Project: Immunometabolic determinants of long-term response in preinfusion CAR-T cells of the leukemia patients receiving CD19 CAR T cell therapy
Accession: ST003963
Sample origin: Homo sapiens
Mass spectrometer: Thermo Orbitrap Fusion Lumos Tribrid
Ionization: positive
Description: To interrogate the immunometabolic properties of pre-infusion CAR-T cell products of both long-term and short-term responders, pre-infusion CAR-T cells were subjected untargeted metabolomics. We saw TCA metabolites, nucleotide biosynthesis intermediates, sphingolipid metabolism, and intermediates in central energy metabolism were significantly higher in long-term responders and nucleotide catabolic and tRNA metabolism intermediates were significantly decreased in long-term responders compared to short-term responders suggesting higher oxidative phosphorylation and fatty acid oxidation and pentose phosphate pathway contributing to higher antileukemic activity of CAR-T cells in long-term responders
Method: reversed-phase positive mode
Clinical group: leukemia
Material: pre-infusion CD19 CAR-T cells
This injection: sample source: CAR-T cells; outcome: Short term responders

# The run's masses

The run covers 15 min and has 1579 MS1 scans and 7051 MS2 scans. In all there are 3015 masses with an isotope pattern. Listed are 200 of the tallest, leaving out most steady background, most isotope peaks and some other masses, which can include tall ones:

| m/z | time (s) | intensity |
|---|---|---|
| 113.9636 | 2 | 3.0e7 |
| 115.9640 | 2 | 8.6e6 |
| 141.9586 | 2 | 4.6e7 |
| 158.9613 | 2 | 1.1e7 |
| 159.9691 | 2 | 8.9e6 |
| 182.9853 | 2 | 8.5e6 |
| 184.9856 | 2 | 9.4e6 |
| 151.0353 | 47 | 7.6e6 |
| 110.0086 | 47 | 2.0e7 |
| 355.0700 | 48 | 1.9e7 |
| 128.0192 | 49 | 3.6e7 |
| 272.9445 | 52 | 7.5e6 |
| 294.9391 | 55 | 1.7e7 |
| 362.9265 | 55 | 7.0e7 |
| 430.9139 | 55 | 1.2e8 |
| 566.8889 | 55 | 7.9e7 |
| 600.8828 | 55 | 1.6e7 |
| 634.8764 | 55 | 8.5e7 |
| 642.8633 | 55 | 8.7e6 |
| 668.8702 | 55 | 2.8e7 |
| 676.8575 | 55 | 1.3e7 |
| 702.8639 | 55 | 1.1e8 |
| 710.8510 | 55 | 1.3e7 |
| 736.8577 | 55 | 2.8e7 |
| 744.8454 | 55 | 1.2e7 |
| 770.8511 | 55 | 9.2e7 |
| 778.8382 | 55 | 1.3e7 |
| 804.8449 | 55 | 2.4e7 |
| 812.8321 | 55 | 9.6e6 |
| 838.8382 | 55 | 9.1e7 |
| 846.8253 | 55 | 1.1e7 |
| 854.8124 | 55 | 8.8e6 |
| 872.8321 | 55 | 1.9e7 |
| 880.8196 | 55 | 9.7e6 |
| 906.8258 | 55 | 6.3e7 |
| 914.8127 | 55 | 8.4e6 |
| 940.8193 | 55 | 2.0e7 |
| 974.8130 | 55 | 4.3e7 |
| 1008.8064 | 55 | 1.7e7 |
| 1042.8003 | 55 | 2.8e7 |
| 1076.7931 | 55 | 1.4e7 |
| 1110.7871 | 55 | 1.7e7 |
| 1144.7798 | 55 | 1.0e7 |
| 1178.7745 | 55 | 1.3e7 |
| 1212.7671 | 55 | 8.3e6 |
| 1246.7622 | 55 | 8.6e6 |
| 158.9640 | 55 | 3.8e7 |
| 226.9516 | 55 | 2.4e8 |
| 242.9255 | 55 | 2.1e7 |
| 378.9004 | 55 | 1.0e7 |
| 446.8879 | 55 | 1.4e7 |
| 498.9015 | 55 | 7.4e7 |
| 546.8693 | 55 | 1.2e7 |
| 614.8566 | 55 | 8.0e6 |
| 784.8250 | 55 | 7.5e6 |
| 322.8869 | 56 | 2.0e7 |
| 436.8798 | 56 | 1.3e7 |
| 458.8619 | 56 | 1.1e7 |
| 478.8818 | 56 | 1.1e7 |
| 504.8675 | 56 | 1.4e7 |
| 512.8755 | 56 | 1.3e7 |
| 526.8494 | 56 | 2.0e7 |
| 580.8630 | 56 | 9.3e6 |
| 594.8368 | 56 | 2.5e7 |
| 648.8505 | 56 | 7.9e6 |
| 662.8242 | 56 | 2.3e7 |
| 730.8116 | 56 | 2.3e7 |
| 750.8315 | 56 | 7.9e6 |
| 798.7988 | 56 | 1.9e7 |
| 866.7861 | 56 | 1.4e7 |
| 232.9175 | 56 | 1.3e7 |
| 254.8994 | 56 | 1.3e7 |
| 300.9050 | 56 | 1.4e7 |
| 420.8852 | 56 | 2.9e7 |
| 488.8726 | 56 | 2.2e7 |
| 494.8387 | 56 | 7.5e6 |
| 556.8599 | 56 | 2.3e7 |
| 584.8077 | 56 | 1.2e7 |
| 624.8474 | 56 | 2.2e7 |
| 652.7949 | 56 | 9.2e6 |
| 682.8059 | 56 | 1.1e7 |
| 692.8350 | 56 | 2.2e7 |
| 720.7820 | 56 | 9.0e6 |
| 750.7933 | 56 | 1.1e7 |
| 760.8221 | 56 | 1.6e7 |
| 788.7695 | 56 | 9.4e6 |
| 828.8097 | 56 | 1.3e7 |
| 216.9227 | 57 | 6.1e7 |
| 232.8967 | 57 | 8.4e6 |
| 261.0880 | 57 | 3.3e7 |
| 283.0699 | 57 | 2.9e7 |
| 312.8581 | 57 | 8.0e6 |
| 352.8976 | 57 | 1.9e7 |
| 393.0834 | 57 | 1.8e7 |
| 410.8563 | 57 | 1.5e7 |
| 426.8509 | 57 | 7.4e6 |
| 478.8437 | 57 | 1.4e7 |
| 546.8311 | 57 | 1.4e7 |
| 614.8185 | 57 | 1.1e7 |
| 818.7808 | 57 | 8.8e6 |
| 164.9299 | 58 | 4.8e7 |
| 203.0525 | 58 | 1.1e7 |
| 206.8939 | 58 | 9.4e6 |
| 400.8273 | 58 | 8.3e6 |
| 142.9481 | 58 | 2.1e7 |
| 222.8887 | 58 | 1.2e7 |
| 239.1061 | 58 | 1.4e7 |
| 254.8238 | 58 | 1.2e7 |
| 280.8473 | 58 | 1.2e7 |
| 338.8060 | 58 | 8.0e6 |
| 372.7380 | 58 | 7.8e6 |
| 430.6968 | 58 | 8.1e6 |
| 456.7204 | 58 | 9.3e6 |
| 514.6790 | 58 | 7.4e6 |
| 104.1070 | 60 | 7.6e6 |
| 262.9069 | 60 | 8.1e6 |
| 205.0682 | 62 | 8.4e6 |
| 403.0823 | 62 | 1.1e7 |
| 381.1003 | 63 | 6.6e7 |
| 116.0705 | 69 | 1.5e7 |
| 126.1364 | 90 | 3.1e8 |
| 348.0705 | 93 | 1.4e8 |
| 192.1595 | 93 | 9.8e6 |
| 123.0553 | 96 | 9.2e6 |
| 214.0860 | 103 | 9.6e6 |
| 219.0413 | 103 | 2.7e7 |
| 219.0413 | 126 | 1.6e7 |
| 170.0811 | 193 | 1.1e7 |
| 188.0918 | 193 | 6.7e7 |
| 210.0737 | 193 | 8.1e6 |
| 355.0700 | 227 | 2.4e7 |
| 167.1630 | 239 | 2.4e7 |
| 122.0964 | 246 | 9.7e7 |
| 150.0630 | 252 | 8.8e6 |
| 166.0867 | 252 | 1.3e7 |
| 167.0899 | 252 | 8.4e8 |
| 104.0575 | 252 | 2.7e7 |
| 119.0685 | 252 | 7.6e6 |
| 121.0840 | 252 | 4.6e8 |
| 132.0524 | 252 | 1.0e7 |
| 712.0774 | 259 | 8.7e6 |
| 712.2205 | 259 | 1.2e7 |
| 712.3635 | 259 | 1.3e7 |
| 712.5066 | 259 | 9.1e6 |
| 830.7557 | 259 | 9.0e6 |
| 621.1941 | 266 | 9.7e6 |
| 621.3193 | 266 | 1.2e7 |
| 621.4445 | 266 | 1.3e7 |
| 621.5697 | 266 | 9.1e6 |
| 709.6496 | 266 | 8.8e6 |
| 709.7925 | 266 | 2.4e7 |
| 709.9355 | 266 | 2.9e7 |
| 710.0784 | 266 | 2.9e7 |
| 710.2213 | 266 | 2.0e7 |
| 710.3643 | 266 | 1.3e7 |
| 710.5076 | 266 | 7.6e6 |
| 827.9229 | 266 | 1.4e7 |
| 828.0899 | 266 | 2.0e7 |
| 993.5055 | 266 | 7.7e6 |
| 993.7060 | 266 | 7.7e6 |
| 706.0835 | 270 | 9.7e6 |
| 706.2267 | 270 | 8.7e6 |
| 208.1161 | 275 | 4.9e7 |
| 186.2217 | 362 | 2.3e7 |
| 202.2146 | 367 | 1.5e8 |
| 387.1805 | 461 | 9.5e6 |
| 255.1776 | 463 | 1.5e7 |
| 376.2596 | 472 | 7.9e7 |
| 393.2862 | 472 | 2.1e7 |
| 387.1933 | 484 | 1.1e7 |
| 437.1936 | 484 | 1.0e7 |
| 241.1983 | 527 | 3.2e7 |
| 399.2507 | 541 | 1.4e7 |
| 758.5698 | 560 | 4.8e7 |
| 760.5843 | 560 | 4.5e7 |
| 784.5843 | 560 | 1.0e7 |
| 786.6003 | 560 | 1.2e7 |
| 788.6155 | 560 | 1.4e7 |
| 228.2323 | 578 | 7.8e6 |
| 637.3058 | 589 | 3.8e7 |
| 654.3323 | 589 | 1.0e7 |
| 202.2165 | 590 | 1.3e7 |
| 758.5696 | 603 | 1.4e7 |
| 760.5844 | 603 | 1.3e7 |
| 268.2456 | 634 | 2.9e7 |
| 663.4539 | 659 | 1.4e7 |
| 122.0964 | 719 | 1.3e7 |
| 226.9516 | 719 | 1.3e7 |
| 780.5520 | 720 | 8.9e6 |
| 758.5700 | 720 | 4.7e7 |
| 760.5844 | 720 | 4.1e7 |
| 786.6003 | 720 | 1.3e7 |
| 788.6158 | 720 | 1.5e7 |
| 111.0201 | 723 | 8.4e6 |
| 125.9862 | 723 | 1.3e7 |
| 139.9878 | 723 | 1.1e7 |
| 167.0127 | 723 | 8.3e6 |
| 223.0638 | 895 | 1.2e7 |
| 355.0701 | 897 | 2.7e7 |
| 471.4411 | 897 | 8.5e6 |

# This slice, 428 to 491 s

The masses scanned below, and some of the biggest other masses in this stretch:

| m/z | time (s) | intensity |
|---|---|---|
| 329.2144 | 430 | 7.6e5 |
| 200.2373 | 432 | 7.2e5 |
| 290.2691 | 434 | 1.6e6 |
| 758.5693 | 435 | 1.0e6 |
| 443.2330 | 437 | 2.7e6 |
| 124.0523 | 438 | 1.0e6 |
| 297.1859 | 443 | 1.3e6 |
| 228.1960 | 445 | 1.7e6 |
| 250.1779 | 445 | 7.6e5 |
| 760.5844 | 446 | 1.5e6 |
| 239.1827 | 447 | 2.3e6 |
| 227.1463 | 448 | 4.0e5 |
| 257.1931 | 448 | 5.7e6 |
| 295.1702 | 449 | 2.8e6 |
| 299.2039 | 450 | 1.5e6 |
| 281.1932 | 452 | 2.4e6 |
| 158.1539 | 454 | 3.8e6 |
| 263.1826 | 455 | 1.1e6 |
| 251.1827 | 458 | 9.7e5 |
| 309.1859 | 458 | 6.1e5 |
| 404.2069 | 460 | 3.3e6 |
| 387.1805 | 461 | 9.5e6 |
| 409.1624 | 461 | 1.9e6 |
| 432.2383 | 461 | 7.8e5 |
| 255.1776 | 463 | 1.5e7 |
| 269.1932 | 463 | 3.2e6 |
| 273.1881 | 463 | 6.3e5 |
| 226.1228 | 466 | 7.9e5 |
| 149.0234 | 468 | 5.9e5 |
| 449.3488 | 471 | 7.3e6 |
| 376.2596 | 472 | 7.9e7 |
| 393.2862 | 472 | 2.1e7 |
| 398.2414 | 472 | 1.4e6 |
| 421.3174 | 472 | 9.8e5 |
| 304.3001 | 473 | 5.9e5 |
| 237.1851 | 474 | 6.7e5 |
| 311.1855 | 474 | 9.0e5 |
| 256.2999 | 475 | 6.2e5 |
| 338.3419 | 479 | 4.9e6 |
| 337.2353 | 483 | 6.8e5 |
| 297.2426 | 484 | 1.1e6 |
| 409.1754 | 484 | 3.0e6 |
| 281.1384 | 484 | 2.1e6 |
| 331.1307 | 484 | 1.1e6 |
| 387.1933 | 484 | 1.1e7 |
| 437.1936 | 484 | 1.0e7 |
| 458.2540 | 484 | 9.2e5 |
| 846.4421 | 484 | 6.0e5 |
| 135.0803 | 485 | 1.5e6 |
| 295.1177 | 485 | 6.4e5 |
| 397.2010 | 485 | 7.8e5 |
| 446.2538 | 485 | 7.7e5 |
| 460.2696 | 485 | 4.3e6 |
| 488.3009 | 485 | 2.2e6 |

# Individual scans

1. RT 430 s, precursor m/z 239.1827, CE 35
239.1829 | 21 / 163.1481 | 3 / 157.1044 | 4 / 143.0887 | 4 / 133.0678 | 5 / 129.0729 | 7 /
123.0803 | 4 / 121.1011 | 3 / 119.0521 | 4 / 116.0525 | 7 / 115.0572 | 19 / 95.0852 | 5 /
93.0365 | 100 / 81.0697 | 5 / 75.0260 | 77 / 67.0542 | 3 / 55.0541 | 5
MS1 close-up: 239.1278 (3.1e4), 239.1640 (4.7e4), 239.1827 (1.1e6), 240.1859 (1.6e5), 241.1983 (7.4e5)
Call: Fragments with one fitting formula: 81.0697 C6H9+, 55.0541 C4H7+.

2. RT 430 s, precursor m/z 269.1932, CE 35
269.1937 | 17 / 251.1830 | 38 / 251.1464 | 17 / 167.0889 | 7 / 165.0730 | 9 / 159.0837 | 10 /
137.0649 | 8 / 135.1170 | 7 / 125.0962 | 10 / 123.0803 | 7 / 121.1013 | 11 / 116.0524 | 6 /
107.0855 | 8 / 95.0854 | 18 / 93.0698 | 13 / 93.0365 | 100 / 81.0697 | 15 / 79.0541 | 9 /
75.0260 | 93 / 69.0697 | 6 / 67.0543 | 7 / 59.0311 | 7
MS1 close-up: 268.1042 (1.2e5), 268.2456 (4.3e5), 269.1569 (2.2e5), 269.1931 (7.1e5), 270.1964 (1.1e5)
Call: Tentative formulas, best first: C16H29OS+ 0.86. If C16H29OS+: assigned product ions: 251.1830 C16H27S+, 167.0889 C10H15S+, 159.0837 C8H15OS+, 135.1170 C10H15+, 125.0962 C8H13O+, 123.0803 C8H11O+, 121.1013 C9H13+, 107.0855 C8H11+, 95.0854 C7H11+, 93.0698 C7H9+, 93.0365 C3H9OS+, 81.0697 C6H9+, 79.0541 C6H7+, 75.0260 C3H7S+, 69.0697 C5H9+, 67.0543 C5H7+. Losses from the precursor: H2O to 251.1830.

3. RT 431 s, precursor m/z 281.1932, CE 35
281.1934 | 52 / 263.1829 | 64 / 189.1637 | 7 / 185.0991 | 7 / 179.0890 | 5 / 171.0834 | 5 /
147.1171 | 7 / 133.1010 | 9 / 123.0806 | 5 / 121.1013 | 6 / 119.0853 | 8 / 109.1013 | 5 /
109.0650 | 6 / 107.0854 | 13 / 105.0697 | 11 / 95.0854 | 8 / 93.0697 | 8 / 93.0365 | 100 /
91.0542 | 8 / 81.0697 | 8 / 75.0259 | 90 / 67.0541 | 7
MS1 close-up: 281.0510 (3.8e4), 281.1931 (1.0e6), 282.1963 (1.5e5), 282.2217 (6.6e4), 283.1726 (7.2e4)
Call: Tentative formulas, best first: C17H29OS+ 0.60. If C17H29OS+: fragments: 263.1829 C17H27S+, 189.1637 C14H21+, 185.0991 C10H17OS+, 179.0890 C11H15S+, 171.0834 C9H15OS+, 147.1171 C11H15+, 133.1010 C10H13+, 123.0806 C8H11O+, 121.1013 C9H13+, 119.0853 C9H11+, 109.1013 C8H13+, 109.0650 C7H9O+, 107.0854 C8H11+, 105.0697 C8H9+, 95.0854 C7H11+, 93.0697 C7H9+, 93.0365 C3H9OS+, 91.0542 C7H7+, 81.0697 C6H9+, 75.0259 C3H7S+, 67.0541 C5H7+. Losses from the precursor: H2O to 263.1829.

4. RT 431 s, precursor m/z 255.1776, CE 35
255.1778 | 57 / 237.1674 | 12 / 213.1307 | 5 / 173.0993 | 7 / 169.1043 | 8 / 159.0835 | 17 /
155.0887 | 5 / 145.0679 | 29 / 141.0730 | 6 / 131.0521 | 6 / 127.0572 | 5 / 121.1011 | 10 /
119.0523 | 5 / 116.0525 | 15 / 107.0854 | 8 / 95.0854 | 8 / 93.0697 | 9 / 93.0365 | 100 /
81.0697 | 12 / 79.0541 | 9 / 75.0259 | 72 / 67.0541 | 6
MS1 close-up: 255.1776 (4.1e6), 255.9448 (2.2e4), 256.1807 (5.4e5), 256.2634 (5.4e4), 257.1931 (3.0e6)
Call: Tentative formulas, best first: C15H27OS+ 0.89. If C15H27OS+: assigned ions: 237.1674 C15H25S+, 213.1307 C12H21OS+, 173.0993 C9H17OS+, 169.1043 C10H17S+, 159.0835 C8H15OS+, 155.0887 C9H15S+, 145.0679 C7H13OS+, 141.0730 C8H13S+, 131.0521 C6H11OS+, 127.0572 C7H11S+, 121.1011 C9H13+, 119.0523 C5H11OS+, 107.0854 C8H11+, 95.0854 C7H11+, 93.0697 C7H9+, 93.0365 C3H9OS+, 81.0697 C6H9+, 79.0541 C6H7+, 75.0259 C3H7S+, 67.0541 C5H7+. Losses from the precursor: H2O to 237.1674.

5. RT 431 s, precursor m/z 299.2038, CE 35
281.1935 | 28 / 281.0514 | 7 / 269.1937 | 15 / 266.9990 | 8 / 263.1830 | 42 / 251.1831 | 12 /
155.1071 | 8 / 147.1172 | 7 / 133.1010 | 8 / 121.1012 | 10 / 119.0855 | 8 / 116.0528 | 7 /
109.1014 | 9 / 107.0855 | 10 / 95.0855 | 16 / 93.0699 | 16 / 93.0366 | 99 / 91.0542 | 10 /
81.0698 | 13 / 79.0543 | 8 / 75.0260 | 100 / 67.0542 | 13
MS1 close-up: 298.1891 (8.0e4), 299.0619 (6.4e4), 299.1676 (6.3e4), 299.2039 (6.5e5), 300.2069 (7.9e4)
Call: Ion formula probably C17H31O2S+.
Peak formulas, by exact mass:
  281.1935 C17H29OS+ (H2O lost)
  269.1937 C16H29OS+ (CH2O lost)
  263.1830 C17H27S+ (2 H2O lost)
  251.1831 C16H27S+ (CH4O2 lost)
  155.1071 C9H15O2+
  147.1172 C11H15+
  133.1010 C10H13+
  121.1012 C9H13+
  119.0855 C9H11+
  109.1014 C8H13+
  107.0855 C8H11+
  95.0855 C7H11+
  93.0699 C7H9+
  93.0366 C3H9OS+
  91.0542 C7H7+
  81.0698 C6H9+
  79.0543 C6H7+
  75.0260 C3H7S+
  67.0542 C5H7+

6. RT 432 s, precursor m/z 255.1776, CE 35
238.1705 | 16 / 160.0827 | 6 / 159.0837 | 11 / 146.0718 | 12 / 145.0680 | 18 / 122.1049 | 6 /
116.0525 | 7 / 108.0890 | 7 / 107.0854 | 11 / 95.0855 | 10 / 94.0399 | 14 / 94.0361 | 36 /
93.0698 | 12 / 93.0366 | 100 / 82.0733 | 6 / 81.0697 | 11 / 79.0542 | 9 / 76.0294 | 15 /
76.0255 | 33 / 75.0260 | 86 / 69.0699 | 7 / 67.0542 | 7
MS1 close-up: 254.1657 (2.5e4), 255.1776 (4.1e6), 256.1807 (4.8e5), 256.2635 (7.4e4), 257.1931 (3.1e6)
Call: Fragments with one fitting formula: 107.0854 C8H11+, 95.0855 C7H11+, 93.0698 C7H9+, 81.0697 C6H9+, 79.0542 C6H7+, 69.0699 C5H9+, 67.0542 C5H7+.

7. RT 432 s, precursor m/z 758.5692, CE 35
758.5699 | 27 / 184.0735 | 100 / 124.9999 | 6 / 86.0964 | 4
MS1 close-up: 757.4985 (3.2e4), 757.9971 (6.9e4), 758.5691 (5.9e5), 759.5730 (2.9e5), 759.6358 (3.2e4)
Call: Likely formula C42H80NO8P ([M+H]+, ion C42H81NO8P+). Likely class: Glycerophospholipids.
Peak formulas, by exact mass:
  758.5699 precursor
  184.0735 C5H15NO4P+
  124.9999 C2H6O4P+
  86.0964 C5H12N+

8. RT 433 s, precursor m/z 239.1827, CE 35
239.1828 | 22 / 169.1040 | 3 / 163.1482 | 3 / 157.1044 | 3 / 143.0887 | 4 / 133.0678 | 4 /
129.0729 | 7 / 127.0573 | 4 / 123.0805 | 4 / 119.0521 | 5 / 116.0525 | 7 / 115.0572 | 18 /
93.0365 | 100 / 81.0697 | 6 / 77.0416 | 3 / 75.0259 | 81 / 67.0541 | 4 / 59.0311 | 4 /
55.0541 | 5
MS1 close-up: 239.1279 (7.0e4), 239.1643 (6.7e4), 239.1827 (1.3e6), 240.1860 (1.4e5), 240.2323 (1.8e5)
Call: Fragments with one fitting formula: 81.0697 C6H9+, 55.0541 C4H7+.

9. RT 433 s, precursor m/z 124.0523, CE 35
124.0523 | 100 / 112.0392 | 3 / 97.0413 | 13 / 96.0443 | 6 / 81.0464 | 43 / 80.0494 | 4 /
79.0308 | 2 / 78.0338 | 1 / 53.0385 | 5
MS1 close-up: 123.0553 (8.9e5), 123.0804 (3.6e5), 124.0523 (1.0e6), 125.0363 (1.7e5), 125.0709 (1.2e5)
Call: Tentative formulas, best first: C3H11NO2P+ 0.14. Losses from the precursor: HCN to 97.0413, HNCO to 81.0464. Fragments with one fitting formula: 96.0443 C5H6NO+, 80.0494 C5H6N+, 53.0385 C4H5+.

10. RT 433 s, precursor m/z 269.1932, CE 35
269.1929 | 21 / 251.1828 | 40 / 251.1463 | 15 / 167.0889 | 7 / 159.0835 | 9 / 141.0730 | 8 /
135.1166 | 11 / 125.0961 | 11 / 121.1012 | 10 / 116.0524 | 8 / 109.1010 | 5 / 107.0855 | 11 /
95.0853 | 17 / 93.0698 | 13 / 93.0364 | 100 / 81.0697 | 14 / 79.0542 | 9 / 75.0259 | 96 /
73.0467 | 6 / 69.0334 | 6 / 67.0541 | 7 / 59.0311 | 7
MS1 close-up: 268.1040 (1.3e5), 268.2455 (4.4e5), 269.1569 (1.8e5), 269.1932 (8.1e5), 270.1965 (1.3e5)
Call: Tentative formulas, best first: C16H29OS+ 0.88. If C16H29OS+: fragment formulas: 251.1828 C16H27S+, 167.0889 C10H15S+, 159.0835 C8H15OS+, 141.0730 C8H13S+, 135.1166 C10H15+, 125.0961 C8H13O+, 121.1012 C9H13+, 109.1010 C8H13+, 107.0855 C8H11+, 95.0853 C7H11+, 93.0698 C7H9+, 93.0364 C3H9OS+, 81.0697 C6H9+, 79.0542 C6H7+, 75.0259 C3H7S+, 69.0334 C4H5O+, 67.0541 C5H7+. Losses from the precursor: H2O to 251.1828.

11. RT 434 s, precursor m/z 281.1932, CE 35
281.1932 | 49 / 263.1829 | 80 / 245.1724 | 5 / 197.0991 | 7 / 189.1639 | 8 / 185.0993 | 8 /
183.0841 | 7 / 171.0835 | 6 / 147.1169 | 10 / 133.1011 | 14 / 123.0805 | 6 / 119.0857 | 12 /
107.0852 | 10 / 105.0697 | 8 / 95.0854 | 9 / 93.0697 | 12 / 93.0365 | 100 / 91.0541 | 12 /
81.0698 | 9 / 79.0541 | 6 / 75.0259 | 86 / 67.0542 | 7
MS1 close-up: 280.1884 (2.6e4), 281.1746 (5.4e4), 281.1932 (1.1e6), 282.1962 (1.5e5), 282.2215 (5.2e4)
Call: Comes out with scan 5, and the two masses fit one molecule, C17H30O2S, as [M+H]+ there and [M+H-H2O]+ here. From this scan alone: Tentative formulas, best first: C17H29OS+ 0.56. If C17H29OS+: peaks explained: 263.1829 C17H27S+, 197.0991 C11H17OS+, 189.1639 C14H21+, 185.0993 C10H17OS+, 183.0841 C10H15OS+, 171.0835 C9H15OS+, 147.1169 C11H15+, 133.1011 C10H13+, 123.0805 C8H11O+, 119.0857 C9H11+, 107.0852 C8H11+, 105.0697 C8H9+, 95.0854 C7H11+, 93.0697 C7H9+, 93.0365 C3H9OS+, 91.0541 C7H7+, 81.0698 C6H9+, 79.0541 C6H7+, 75.0259 C3H7S+, 67.0542 C5H7+. Losses from the precursor: H2O to 263.1829.

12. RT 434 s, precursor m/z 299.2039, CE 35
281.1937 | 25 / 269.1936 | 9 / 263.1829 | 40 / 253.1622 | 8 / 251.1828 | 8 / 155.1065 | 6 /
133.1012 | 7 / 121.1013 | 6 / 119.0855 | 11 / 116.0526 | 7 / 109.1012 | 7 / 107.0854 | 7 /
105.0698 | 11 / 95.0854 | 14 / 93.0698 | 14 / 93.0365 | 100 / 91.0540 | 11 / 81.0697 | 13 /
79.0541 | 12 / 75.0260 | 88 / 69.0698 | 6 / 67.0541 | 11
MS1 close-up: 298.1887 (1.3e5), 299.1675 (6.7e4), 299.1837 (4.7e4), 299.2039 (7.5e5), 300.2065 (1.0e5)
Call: Ion formula probably C17H31O2S+.
Peak formulas, by exact mass:
  281.1937 C17H29OS+ (H2O lost)
  269.1936 C16H29OS+ (CH2O lost)
  263.1829 C17H27S+ (2 H2O lost)
  253.1622 C15H25OS+ (C2H6O lost)
  251.1828 C16H27S+ (CH4O2 lost)
  155.1065 C9H15O2+
  133.1012 C10H13+
  121.1013 C9H13+
  119.0855 C9H11+
  109.1012 C8H13+
  107.0854 C8H11+
  105.0698 C8H9+
  95.0854 C7H11+
  93.0698 C7H9+
  93.0365 C3H9OS+
  91.0540 C7H7+
  81.0697 C6H9+
  79.0541 C6H7+
  75.0260 C3H7S+
  69.0698 C5H9+
  67.0541 C5H7+

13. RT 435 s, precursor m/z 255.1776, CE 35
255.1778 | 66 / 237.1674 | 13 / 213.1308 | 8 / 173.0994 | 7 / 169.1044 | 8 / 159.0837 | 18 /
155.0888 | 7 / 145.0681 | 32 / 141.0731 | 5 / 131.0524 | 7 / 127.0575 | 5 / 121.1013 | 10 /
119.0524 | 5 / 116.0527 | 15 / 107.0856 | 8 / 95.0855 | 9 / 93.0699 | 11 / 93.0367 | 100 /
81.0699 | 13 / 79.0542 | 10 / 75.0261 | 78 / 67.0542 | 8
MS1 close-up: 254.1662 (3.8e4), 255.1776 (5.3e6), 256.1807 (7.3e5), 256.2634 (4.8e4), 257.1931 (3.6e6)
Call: Tentative formulas, best first: C15H27OS+ 0.89. If C15H27OS+: fragments: 237.1674 C15H25S+, 213.1308 C12H21OS+, 173.0994 C9H17OS+, 169.1044 C10H17S+, 159.0837 C8H15OS+, 155.0888 C9H15S+, 145.0681 C7H13OS+, 141.0731 C8H13S+, 131.0524 C6H11OS+, 127.0575 C7H11S+, 121.1013 C9H13+, 119.0524 C5H11OS+, 107.0856 C8H11+, 95.0855 C7H11+, 93.0699 C7H9+, 93.0367 C3H9OS+, 81.0699 C6H9+, 79.0542 C6H7+, 75.0261 C3H7S+, 67.0542 C5H7+. Losses from the precursor: H2O to 237.1674.

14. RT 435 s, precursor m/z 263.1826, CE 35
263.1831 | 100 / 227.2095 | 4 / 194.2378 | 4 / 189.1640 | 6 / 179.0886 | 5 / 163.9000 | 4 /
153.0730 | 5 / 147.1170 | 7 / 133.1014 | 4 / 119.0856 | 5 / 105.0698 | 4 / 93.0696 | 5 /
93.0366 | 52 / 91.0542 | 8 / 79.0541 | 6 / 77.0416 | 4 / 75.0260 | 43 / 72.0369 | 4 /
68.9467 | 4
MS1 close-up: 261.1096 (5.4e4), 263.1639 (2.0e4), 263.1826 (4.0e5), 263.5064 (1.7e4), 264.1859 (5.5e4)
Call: Comes out with scan 5, and together they fit one molecule, C17H30O2S, as [M+H]+ there and [M+H-2H2O]+ here. Without that clue: Fragments with one fitting formula: 147.1170 C11H15+, 133.1014 C10H13+, 119.0856 C9H11+, 105.0698 C8H9+, 93.0696 C7H9+, 91.0542 C7H7+, 79.0541 C6H7+.

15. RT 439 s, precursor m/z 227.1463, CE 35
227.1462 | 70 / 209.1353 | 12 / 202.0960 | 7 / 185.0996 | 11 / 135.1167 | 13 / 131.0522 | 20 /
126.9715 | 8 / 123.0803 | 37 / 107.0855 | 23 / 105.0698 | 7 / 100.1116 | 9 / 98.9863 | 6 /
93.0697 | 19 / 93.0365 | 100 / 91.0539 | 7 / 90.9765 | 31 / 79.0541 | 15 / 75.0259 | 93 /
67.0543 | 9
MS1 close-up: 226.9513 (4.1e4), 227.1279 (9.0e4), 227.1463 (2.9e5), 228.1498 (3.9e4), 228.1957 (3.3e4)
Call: Formula only (level 4): ion C13H23OS+; adduct uncertain.
Peak formulas, by exact mass:
  227.1462 precursor
  209.1353 C13H21S+ (H2O lost)
  185.0996 C10H17OS+ (C3H6 lost)
  135.1167 C10H15+ (C3H8OS lost)
  131.0522 C6H11OS+ (C7H12 lost)
  123.0803 C8H11O+
  107.0855 C8H11+
  105.0698 C8H9+
  93.0697 C7H9+
  93.0365 C3H9OS+
  91.0539 C7H7+
  79.0541 C6H7+
  75.0259 C3H7S+
  67.0543 C5H7+

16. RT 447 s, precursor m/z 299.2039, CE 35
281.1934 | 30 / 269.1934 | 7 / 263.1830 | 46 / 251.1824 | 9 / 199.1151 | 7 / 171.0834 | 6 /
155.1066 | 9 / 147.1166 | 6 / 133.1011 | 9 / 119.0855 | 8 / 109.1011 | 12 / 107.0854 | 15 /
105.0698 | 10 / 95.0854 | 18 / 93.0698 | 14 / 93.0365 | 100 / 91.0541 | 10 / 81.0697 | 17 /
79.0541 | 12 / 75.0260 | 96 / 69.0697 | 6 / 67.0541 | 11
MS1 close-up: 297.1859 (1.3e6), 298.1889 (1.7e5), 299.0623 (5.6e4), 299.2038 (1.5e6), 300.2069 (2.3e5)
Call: Ion formula probably C17H31O2S+.
Peak formulas, by exact mass:
  281.1934 C17H29OS+ (H2O lost)
  269.1934 C16H29OS+ (CH2O lost)
  263.1830 C17H27S+ (2 H2O lost)
  251.1824 C16H27S+ (CH4O2 lost)
  199.1151 C11H19OS+
  171.0834 C9H15OS+
  155.1066 C9H15O2+
  147.1166 C11H15+
  133.1011 C10H13+
  119.0855 C9H11+
  109.1011 C8H13+
  107.0854 C8H11+
  105.0698 C8H9+
  95.0854 C7H11+
  93.0698 C7H9+
  93.0365 C3H9OS+
  91.0541 C7H7+
  81.0697 C6H9+
  79.0541 C6H7+
  75.0260 C3H7S+
  69.0697 C5H9+
  67.0541 C5H7+

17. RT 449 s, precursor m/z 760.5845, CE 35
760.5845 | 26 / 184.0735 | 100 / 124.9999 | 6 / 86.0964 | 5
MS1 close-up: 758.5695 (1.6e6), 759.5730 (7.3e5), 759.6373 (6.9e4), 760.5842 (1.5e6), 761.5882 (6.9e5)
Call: [M+H]+ of PC 34:1, C42H82NO8P (rule-based lipid annotation).
Peak formulas, by exact mass:
  760.5845 precursor
  184.0735 C5H15NO4P+
  124.9999 C2H6O4P+
  86.0964 C5H12N+

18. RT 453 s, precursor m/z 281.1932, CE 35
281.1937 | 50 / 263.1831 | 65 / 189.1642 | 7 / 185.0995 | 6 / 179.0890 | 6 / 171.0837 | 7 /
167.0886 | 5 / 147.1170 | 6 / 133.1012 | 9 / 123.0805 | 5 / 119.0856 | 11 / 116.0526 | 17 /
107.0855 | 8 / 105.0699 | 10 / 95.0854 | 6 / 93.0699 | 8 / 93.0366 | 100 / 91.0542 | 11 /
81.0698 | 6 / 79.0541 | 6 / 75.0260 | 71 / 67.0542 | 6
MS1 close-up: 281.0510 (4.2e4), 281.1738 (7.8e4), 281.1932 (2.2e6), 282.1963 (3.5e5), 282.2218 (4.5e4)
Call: This mass peaks at the same time as that of scan 5, and together they fit one molecule, C17H30O2S, as [M+H]+ there and [M+H-H2O]+ here. That would make the ion C17H29OS+.
Peak formulas, by exact mass:
  281.1937 precursor
  263.1831 C17H27S+ (H2O lost)
  189.1642 C14H21+ (C3H8OS lost)
  185.0995 C10H17OS+ (C7H12 lost)
  179.0890 C11H15S+
  171.0837 C9H15OS+
  167.0886 C10H15S+
  147.1170 C11H15+
  133.1012 C10H13+
  123.0805 C8H11O+
  119.0856 C9H11+
  107.0855 C8H11+
  105.0699 C8H9+
  95.0854 C7H11+
  93.0699 C7H9+
  93.0366 C3H9OS+
  91.0542 C7H7+
  81.0698 C6H9+
  79.0541 C6H7+
  75.0260 C3H7S+
  67.0542 C5H7+

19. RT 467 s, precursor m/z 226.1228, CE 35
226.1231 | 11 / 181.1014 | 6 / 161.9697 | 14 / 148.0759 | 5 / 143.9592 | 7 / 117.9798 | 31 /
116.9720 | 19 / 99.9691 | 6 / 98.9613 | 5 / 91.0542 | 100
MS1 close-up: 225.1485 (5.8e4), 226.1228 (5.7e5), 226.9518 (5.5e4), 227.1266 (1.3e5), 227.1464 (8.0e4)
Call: Ion formula C15H16NO+; adduct and structure open. Likely class: Benzene and substituted derivatives.
Peak formulas, by exact mass:
  226.1231 precursor
  181.1014 C14H13+ (CH3NO lost)
  148.0759 C9H10NO+ (C6H6 lost)
  91.0542 C7H7+

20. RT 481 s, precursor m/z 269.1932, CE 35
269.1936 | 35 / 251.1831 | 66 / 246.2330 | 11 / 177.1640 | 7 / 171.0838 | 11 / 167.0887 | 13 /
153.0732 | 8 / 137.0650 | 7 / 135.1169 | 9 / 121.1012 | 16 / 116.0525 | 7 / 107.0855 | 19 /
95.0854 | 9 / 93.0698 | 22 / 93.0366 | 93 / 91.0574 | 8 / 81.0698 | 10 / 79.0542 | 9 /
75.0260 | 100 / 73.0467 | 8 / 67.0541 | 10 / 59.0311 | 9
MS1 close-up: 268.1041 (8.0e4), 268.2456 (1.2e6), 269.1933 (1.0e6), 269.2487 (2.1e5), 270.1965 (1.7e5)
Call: Formula only (level 4): ion C16H29OS+; adduct uncertain.
Peak formulas, by exact mass:
  269.1936 precursor
  251.1831 C16H27S+ (H2O lost)
  177.1640 C13H21+ (C3H8OS lost)
  171.0838 C9H15OS+ (C7H14 lost)
  167.0887 C10H15S+
  153.0732 C9H13S+
  135.1169 C10H15+
  121.1012 C9H13+
  107.0855 C8H11+
  95.0854 C7H11+
  93.0698 C7H9+
  93.0366 C3H9OS+
  91.0574 C4H11S+
  81.0698 C6H9+
  79.0542 C6H7+
  75.0260 C3H7S+
  67.0541 C5H7+

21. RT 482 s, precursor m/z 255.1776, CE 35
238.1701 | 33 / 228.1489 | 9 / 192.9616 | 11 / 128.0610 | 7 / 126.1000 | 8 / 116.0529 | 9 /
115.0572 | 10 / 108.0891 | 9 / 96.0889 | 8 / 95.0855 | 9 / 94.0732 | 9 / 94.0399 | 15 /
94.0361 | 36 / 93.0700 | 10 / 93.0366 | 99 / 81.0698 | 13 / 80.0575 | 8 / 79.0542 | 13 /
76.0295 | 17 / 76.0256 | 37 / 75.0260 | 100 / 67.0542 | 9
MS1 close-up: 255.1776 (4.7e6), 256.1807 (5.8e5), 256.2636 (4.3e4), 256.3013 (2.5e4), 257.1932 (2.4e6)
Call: Fragments with one fitting formula: 95.0855 C7H11+, 93.0700 C7H9+, 81.0698 C6H9+, 79.0542 C6H7+, 67.0542 C5H7+.

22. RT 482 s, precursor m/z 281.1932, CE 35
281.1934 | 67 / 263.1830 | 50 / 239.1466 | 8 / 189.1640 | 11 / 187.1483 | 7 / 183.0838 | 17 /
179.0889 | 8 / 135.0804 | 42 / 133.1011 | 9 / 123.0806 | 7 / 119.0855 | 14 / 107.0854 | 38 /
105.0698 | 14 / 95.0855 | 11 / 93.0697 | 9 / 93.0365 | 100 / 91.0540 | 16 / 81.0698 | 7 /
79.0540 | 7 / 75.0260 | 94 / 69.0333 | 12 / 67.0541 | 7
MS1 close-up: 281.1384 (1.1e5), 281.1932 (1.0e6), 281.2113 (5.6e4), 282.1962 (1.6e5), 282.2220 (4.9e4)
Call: This mass peaks at the same time as that of scan 5, and the two masses fit one molecule, C17H30O2S, as [M+H]+ there and [M+H-H2O]+ here. That would make the ion C17H29OS+.
Peak formulas, by exact mass:
  281.1934 precursor
  263.1830 C17H27S+ (H2O lost)
  239.1466 C14H23OS+ (C3H6 lost)
  189.1640 C14H21+ (C3H8OS lost)
  187.1483 C14H19+
  183.0838 C10H15OS+ (C7H14 lost)
  179.0889 C11H15S+
  135.0804 C9H11O+
  133.1011 C10H13+
  123.0806 C8H11O+
  119.0855 C9H11+
  107.0854 C8H11+
  105.0698 C8H9+
  95.0855 C7H11+
  93.0697 C7H9+
  93.0365 C3H9OS+
  91.0540 C7H7+
  81.0698 C6H9+
  79.0540 C6H7+
  75.0260 C3H7S+
  69.0333 C4H5O+
  67.0541 C5H7+

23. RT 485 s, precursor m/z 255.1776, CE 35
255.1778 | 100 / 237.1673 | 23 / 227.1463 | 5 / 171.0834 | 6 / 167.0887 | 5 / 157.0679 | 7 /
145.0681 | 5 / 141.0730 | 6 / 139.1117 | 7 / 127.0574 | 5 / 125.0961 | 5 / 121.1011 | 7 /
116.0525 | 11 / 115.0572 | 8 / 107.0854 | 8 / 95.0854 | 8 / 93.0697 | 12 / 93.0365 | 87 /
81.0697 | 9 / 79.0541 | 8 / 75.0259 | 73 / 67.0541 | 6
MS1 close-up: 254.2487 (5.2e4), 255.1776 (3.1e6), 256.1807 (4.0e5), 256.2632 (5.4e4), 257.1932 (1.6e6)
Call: Formula only (level 4): ion C15H27OS+; adduct uncertain.
Peak formulas, by exact mass:
  255.1778 precursor
  237.1673 C15H25S+ (H2O lost)
  227.1463 C13H23OS+ (C2H4 lost)
  171.0834 C9H15OS+ (C6H12 lost)
  167.0887 C10H15S+ (C5H12O lost)
  157.0679 C8H13OS+ (C7H14 lost)
  145.0681 C7H13OS+
  141.0730 C8H13S+
  139.1117 C9H15O+
  127.0574 C7H11S+
  125.0961 C8H13O+
  121.1011 C9H13+
  115.0572 C6H11S+
  107.0854 C8H11+
  95.0854 C7H11+
  93.0697 C7H9+
  93.0365 C3H9OS+
  81.0697 C6H9+
  79.0541 C6H7+
  75.0259 C3H7S+
  67.0541 C5H7+

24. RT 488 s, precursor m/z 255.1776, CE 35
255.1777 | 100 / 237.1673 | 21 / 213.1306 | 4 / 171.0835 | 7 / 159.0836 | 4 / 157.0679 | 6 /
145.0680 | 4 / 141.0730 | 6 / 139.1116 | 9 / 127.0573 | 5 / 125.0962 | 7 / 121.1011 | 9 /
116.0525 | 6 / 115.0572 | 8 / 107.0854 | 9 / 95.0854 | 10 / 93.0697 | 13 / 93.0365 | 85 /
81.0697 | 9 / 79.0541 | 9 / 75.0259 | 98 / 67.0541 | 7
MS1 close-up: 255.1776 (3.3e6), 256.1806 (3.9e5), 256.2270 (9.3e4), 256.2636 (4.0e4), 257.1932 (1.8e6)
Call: Formula only (level 4): ion C15H27OS+; adduct uncertain.
Peak formulas, by exact mass:
  255.1777 precursor
  237.1673 C15H25S+ (H2O lost)
  213.1306 C12H21OS+ (C3H6 lost)
  171.0835 C9H15OS+ (C6H12 lost)
  159.0836 C8H15OS+ (C7H12 lost)
  157.0679 C8H13OS+ (C7H14 lost)
  145.0680 C7H13OS+
  141.0730 C8H13S+
  139.1116 C9H15O+
  127.0573 C7H11S+
  125.0962 C8H13O+
  121.1011 C9H13+
  115.0572 C6H11S+
  107.0854 C8H11+
  95.0854 C7H11+
  93.0697 C7H9+
  93.0365 C3H9OS+
  81.0697 C6H9+
  79.0541 C6H7+
  75.0259 C3H7S+
  67.0541 C5H7+

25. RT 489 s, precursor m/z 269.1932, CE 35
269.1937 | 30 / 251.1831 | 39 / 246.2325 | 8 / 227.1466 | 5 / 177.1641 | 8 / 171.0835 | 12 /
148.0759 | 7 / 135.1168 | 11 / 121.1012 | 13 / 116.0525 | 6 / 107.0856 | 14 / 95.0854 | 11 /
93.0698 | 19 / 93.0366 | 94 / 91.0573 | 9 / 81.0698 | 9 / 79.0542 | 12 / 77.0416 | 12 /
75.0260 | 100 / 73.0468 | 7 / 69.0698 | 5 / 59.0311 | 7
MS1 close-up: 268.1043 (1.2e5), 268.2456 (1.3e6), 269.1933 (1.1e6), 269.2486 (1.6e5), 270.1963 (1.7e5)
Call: Tentative formulas, best first: C16H29OS+ 0.88. If C16H29OS+: assigned product ions: 251.1831 C16H27S+, 227.1466 C13H23OS+, 177.1641 C13H21+, 171.0835 C9H15OS+, 135.1168 C10H15+, 121.1012 C9H13+, 107.0856 C8H11+, 95.0854 C7H11+, 93.0698 C7H9+, 93.0366 C3H9OS+, 91.0573 C4H11S+, 81.0698 C6H9+, 79.0542 C6H7+, 77.0416 C3H9S+, 75.0260 C3H7S+, 69.0698 C5H9+. Losses from the precursor: H2O to 251.1831.

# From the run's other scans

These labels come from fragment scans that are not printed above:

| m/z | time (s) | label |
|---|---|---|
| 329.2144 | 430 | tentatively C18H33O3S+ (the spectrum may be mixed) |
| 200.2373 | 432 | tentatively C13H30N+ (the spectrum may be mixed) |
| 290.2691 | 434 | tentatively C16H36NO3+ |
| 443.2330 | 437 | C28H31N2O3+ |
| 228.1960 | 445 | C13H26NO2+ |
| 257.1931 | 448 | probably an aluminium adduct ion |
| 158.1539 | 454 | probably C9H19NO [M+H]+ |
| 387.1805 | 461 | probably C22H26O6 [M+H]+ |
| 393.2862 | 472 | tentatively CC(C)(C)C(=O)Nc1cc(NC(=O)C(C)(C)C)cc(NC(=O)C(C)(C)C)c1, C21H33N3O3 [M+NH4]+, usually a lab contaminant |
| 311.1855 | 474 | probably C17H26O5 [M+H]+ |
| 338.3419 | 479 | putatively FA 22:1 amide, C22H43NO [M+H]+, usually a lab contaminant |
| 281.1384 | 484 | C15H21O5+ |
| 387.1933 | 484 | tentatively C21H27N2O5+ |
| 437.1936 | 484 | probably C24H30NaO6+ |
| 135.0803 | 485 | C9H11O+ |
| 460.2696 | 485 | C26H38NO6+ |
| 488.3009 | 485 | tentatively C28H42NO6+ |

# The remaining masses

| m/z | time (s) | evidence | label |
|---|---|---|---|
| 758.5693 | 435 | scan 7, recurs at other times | probably C42H80NO8P [M+H]+ (perhaps background, or a peak's tail) |
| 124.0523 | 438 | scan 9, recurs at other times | no label (perhaps background, or a peak's tail) |
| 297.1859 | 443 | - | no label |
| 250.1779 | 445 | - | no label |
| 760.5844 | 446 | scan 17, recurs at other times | PC 34:1, C42H82NO8P [M+H]+ (perhaps background, or a peak's tail) |
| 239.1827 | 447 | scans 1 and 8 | no label |
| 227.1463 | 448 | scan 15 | C13H23OS+ |
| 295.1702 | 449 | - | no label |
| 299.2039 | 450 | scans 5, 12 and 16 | tentatively C17H31O2S+, which with 281.1932 and 263.1826 fits [M+H]+ of C17H30O2S |
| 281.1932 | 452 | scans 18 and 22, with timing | probably [M+H-H2O]+ of the molecule that gives 299.2039 (tentatively C17H30O2S) |
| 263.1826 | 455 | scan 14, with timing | probably [M+H-2H2O]+ of the molecule that gives 299.2039 (tentatively C17H30O2S) |
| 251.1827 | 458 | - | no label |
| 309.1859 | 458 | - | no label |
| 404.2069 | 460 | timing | probably [M+NH4]+ of the molecule that gives 387.1805 (C22H26O6) |
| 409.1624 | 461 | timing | probably [M+Na]+ of the molecule that gives 387.1805 (C22H26O6) |
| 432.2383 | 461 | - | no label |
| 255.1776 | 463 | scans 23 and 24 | C15H27OS+ |
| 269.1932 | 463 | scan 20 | C16H29OS+ |
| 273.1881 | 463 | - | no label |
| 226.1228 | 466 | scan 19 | C15H16NO+ |
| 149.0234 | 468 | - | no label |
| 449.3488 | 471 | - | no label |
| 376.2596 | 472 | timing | probably [M+H]+ of the molecule that gives 393.2862 (C21H33N3O3), usually a lab contaminant |
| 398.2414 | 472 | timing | probably [M+Na]+ of the molecule that gives 393.2862 (C21H33N3O3), usually a lab contaminant |
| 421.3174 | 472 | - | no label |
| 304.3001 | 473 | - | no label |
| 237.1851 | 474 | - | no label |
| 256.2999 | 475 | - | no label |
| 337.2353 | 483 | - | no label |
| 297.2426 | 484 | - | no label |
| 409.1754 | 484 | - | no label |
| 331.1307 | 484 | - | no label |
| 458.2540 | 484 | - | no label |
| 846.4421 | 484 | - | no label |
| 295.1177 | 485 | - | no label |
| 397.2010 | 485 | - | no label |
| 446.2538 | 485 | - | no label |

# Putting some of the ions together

- At 450 s, 3 masses probably come from one molecule, C17H30O2S: 299.2039 [M+H]+, 281.1932 [M+H-H2O]+ and 263.1826 [M+H-2H2O]+.
- At 461 s, 3 masses probably come from one molecule, C22H26O6: 387.1805 [M+H]+, 409.1624 [M+Na]+ and 404.2069 [M+NH4]+.
- At 472 s, 3 masses probably come from one molecule, tentatively CC(C)(C)C(=O)Nc1cc(NC(=O)C(C)(C)C)cc(NC(=O)C(C)(C)C)c1 (C21H33N3O3), usually a lab contaminant: 393.2862 [M+NH4]+, 376.2596 [M+H]+ and 398.2414 [M+Na]+.